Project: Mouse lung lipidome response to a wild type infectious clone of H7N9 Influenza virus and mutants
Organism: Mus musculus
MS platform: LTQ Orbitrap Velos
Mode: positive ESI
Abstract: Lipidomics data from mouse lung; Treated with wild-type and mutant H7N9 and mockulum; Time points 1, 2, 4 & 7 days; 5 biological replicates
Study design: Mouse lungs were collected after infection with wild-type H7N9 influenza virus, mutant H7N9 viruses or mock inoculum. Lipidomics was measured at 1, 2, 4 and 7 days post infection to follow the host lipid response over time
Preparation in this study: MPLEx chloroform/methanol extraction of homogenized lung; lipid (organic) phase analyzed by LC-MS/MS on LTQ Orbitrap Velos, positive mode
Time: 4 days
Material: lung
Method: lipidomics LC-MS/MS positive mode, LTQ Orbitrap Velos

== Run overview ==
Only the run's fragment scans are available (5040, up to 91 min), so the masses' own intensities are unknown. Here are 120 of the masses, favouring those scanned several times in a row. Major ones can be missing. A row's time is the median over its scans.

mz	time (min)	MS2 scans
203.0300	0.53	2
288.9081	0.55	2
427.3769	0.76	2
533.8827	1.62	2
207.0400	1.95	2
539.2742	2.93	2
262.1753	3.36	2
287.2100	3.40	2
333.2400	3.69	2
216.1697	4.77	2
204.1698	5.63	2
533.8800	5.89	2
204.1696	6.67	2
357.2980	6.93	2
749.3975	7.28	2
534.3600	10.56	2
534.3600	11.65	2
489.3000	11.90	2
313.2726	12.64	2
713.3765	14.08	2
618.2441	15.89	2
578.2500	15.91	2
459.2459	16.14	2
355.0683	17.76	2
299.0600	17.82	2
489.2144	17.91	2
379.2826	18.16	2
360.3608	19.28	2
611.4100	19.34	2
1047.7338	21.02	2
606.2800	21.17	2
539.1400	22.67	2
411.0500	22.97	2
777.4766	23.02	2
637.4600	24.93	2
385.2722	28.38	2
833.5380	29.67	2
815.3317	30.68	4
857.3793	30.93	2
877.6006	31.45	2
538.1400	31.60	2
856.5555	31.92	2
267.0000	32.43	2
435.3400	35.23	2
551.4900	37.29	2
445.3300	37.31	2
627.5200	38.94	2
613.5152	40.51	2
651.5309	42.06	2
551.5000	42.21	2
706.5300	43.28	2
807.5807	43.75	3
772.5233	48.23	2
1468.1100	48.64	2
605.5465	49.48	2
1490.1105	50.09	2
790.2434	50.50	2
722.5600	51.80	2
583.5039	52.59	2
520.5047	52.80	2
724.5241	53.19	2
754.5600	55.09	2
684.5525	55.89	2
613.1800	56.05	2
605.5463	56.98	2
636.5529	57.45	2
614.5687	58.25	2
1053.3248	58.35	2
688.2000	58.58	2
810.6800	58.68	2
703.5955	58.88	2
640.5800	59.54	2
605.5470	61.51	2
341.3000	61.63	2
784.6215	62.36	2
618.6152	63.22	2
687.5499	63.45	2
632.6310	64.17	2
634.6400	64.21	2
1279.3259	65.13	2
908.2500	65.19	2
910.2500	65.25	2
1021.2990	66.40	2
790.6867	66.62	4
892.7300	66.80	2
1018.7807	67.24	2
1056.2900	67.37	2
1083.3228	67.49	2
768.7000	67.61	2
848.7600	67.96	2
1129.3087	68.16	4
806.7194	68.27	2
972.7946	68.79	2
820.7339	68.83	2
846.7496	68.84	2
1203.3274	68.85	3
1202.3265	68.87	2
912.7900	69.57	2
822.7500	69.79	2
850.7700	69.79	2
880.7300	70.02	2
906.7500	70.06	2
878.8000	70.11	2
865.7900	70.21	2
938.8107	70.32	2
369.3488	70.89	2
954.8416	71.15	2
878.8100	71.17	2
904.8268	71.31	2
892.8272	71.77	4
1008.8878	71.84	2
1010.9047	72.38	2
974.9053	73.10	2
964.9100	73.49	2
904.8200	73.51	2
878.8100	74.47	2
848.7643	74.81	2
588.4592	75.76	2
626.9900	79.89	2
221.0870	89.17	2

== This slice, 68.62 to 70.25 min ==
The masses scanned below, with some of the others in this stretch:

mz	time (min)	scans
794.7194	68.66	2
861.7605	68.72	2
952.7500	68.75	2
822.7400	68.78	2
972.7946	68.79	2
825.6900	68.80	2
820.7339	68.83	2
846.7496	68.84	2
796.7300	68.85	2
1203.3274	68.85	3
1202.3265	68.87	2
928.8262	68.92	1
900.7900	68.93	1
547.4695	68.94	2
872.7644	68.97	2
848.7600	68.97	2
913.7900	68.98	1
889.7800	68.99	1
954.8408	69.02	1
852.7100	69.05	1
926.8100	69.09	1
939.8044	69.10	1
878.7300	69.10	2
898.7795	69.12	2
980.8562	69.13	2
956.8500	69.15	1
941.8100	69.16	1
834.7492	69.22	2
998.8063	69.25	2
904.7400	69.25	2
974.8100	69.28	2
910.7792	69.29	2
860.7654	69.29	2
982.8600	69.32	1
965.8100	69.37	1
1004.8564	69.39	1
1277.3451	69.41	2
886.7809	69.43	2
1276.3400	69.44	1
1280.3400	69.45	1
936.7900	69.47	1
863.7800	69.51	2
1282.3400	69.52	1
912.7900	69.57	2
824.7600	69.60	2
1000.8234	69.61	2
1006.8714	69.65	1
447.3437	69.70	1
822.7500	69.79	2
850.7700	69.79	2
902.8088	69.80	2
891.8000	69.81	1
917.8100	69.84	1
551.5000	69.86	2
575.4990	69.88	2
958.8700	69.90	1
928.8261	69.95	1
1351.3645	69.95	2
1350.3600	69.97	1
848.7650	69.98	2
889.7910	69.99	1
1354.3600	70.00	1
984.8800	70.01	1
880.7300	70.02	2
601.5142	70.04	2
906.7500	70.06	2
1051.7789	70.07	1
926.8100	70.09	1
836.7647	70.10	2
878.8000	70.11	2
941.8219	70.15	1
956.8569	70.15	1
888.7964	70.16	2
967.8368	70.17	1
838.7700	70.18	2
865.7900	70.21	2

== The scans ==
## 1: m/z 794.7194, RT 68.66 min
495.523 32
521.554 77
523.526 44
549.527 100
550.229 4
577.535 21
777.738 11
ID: Tentative composition C49H96NO6+.

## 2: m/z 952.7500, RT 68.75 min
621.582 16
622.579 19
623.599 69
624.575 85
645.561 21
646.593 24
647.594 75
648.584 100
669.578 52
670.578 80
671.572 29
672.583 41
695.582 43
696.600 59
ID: Tentative composition C57H103NNaO8+. Another ion of the same compound would help confirm this.

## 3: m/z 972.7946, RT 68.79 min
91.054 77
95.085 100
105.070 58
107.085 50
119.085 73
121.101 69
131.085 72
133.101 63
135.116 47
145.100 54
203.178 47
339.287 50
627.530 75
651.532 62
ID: Level 3: TG 60:10 | C63H102O6 | [M+NH4]+.

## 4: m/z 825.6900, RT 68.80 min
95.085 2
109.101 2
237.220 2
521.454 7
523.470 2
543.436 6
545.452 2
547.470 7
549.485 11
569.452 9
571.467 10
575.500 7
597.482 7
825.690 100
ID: C51H94NaO6+; most likely C51H94O6 as [M+Na]+. No structure assigned. Likely class: Glycerolipids.

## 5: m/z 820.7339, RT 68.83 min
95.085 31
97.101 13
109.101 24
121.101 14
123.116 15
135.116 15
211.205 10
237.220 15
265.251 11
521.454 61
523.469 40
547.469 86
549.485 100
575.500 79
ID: Elutes with scan 4, and the two masses fit one molecule, C51H94O6, as [M+Na]+ there and [M+NH4]+ here. [M+NH4]+ of TG 48:2, C51H94O6 (rule-based lipid annotation).

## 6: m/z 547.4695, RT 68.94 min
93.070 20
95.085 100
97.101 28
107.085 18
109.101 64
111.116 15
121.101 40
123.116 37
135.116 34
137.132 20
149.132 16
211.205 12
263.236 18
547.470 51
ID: The ion is C35H63O4+. Likely class: Glycerolipids.

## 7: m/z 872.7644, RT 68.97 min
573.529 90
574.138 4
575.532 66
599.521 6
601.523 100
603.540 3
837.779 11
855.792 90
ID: The ion is C55H102NO6+. Likely class: Glycerolipids.

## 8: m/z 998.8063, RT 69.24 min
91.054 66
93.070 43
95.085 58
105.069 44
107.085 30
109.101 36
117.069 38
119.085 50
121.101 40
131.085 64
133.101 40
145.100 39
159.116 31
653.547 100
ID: Tentative composition C65H108NO6+. This scan alone may not settle the call.

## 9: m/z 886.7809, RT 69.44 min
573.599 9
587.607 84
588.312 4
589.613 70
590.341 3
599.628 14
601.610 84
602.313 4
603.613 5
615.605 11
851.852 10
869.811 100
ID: Tentative composition C56H104NO6+.

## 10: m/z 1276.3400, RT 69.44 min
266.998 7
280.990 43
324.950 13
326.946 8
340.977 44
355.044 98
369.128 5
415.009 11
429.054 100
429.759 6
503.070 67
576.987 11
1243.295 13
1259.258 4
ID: Reads as siloxane background ion. This scan alone may not settle the call.

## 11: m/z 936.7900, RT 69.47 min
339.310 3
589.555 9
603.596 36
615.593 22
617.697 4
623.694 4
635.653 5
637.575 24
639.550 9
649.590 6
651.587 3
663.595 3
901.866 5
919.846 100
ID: Tentative composition C60H104NO6+. The selected precursor is its M+2 isotope peak.

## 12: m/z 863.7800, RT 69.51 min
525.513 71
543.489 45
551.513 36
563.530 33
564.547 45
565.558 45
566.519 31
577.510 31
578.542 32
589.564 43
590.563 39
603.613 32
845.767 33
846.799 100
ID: Tentative composition C53H103N2O6+. Another ion of the same compound would help confirm this.

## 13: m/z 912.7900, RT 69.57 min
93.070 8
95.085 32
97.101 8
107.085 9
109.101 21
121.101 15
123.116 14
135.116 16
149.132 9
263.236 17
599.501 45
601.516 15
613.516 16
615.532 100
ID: Tentative composition C58H104NO6+.

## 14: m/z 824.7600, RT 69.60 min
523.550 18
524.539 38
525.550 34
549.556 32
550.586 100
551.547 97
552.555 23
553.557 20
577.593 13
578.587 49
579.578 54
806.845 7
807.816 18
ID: Tentative composition C51H100NO6+. The selected precursor is its M+2 isotope peak.

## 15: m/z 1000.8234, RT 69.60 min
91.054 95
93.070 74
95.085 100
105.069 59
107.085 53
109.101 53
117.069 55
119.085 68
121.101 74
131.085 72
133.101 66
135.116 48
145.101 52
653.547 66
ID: [M+NH4]+ of TG 62:10, C65H106O6 (rule-based lipid annotation).

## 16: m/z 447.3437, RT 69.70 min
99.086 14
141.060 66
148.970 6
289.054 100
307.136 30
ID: Tentative composition C28H47O4+. This scan alone may not settle the call. Some main peaks are unassigned, so the spectrum may be mixed.

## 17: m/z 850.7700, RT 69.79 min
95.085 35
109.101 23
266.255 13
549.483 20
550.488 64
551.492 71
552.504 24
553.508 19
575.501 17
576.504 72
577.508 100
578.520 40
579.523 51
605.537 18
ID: Tentative composition C53H102NO6+. The selected precursor is its M+2 isotope peak.

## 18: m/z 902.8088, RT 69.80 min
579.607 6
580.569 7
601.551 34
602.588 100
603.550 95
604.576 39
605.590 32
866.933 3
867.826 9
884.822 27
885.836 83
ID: Tentative composition C57H108NO6+. This scan alone may not settle the call.

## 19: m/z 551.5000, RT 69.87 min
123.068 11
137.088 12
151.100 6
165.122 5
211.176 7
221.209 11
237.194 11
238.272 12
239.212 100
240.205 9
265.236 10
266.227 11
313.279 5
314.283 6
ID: The ion is C35H67O4+. This scan alone may not settle the call.

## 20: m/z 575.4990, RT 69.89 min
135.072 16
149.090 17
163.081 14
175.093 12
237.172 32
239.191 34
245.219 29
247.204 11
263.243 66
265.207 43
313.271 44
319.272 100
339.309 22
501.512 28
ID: The ion is C37H67O4+. This scan alone may not settle the call. Some main peaks are unassigned, so the spectrum may be mixed.

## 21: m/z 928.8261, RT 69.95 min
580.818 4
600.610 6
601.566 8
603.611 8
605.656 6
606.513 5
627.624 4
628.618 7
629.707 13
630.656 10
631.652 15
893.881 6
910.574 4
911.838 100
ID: Tentative composition C59H110NO6+.

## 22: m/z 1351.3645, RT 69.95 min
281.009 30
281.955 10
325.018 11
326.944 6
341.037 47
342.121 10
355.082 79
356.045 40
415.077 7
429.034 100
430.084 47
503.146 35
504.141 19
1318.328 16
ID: Reads as siloxane background ion. This scan alone may not settle the call.

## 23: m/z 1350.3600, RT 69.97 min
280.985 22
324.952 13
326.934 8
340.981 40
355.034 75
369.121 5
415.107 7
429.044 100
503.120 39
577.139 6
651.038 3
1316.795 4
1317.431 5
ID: Reads as siloxane background ion. This scan alone may not settle the call.

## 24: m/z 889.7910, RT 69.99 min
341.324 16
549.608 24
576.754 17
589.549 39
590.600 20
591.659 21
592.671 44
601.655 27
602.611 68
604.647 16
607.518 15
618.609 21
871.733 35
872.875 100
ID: The ion is C55H105N2O6+. Another ion of the same compound would help confirm this.

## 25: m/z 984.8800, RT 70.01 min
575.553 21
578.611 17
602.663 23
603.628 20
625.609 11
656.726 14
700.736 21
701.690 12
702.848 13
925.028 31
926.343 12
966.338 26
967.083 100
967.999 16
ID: Tentative composition C63H116NO6+. The selected precursor is its M+2 isotope peak.

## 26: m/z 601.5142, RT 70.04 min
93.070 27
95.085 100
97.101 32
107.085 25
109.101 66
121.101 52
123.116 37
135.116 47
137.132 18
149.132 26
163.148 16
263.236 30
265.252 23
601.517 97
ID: C39H69O4+; most likely C39H70O5 as [M+H-H2O]+. No structure assigned.

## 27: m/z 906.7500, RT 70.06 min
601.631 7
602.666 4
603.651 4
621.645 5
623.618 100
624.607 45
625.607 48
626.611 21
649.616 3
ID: Tentative composition C58H100NO6+. This scan alone may not settle the call.

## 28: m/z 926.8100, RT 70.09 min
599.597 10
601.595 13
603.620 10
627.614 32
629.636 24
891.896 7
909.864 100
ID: Tentative composition C59H108NO6+. This scan alone may not settle the call. Some main peaks are unassigned, so the spectrum may be mixed.

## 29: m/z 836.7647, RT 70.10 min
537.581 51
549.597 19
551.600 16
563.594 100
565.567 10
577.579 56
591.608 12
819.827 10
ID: The ion is C52H102NO6+. Likely class: Glycerolipids. This scan alone may not settle the call.

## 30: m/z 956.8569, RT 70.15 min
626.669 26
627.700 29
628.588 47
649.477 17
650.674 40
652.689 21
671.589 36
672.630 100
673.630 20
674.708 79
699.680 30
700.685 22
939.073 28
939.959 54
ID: Tentative composition C61H114NO6+.

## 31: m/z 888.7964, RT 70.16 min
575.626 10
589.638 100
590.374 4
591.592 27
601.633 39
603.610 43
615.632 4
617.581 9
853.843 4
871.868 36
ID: The ion is C56H106NO6+. This scan alone may not settle the call.

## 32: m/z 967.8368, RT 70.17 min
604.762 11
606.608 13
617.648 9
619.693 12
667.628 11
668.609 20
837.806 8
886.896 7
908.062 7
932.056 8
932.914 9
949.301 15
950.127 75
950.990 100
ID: Tentative composition C61H111N2O6+. Another ion of the same compound would help confirm this.

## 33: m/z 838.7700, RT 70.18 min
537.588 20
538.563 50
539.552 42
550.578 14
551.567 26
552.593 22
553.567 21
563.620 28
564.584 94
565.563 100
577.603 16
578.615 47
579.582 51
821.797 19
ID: Tentative composition C52H102NO6+. The selected precursor is its M+2 isotope peak.

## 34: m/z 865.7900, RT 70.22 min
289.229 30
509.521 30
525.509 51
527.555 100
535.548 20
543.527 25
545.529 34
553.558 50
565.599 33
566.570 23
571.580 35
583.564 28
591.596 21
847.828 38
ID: Tentative composition C53H105N2O6+. Another ion of the same compound would help confirm this.

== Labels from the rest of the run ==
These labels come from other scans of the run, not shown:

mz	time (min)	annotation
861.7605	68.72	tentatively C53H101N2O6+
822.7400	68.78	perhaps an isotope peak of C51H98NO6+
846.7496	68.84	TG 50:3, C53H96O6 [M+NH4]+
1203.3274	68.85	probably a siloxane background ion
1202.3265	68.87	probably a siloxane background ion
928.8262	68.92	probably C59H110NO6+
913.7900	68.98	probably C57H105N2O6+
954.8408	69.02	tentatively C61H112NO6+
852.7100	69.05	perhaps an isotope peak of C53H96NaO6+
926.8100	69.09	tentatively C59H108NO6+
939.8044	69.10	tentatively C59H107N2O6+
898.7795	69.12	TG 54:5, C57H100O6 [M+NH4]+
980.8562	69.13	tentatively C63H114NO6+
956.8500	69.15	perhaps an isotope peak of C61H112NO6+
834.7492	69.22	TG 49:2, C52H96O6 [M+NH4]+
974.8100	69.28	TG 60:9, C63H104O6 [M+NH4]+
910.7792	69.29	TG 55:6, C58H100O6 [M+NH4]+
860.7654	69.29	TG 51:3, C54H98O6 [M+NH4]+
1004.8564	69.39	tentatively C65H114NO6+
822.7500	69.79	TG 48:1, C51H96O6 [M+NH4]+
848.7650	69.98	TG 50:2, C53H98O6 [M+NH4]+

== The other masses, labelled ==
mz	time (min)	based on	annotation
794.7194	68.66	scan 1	tentatively C49H96NO6+
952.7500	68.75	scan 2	tentatively C57H103NNaO8+
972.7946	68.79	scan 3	TG 60:10, C63H102O6 [M+NH4]+
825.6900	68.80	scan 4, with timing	probably [M+Na]+ of the molecule that gives 820.7339 (TG 48:2)
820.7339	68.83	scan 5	TG 48:2, C51H94O6 [M+NH4]+
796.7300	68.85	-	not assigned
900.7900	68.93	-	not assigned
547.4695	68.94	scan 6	C35H63O4+
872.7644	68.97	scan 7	C55H102NO6+
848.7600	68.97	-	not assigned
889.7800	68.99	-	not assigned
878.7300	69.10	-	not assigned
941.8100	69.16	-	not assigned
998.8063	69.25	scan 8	tentatively C65H108NO6+
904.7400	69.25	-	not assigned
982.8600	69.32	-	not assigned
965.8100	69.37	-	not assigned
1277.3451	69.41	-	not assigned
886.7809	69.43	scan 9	tentatively C56H104NO6+
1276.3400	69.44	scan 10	probably a siloxane background ion
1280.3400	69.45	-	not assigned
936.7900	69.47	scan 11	perhaps an isotope peak of C60H104NO6+
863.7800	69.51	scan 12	tentatively C53H103N2O6+
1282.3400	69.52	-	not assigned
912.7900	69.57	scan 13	perhaps an isotope peak of C58H104NO6+
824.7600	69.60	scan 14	perhaps an isotope peak of C51H100NO6+
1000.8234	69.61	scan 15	TG 62:10, C65H106O6 [M+NH4]+
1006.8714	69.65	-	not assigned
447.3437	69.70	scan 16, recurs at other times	tentatively C28H47O4+ (the spectrum may be mixed) (perhaps background, or a peak's tail)
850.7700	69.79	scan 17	perhaps an isotope peak of C53H102NO6+
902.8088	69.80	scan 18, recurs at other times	tentatively C57H108NO6+ (perhaps background, or a peak's tail)
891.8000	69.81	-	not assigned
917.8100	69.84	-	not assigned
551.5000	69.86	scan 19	probably C35H67O4+
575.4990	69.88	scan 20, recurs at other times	probably C37H67O4+ (the spectrum may be mixed) (perhaps background, or a peak's tail)
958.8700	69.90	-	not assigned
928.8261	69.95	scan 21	tentatively C59H110NO6+
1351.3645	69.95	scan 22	probably a siloxane background ion
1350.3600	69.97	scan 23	probably a siloxane background ion
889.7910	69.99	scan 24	probably C55H105N2O6+
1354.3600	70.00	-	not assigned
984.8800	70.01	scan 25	perhaps an isotope peak of C63H116NO6+
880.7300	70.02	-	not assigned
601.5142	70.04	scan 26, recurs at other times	probably C39H70O5 [M+H-H2O]+ (perhaps background, or a peak's tail)
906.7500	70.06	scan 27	tentatively C58H100NO6+
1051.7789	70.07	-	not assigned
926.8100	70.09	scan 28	tentatively C59H108NO6+ (the spectrum may be mixed)
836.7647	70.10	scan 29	probably C52H102NO6+
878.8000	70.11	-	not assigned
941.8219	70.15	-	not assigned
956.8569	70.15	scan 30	tentatively C61H114NO6+
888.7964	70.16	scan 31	probably C56H106NO6+
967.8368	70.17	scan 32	tentatively C61H111N2O6+
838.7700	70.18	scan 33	perhaps an isotope peak of C52H102NO6+
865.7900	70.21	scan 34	tentatively C53H105N2O6+

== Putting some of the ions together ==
- At 68.83 min, 2 masses probably come from one molecule, TG 48:2 (C51H94O6): 820.7339 [M+NH4]+ and 825.6900 [M+Na]+.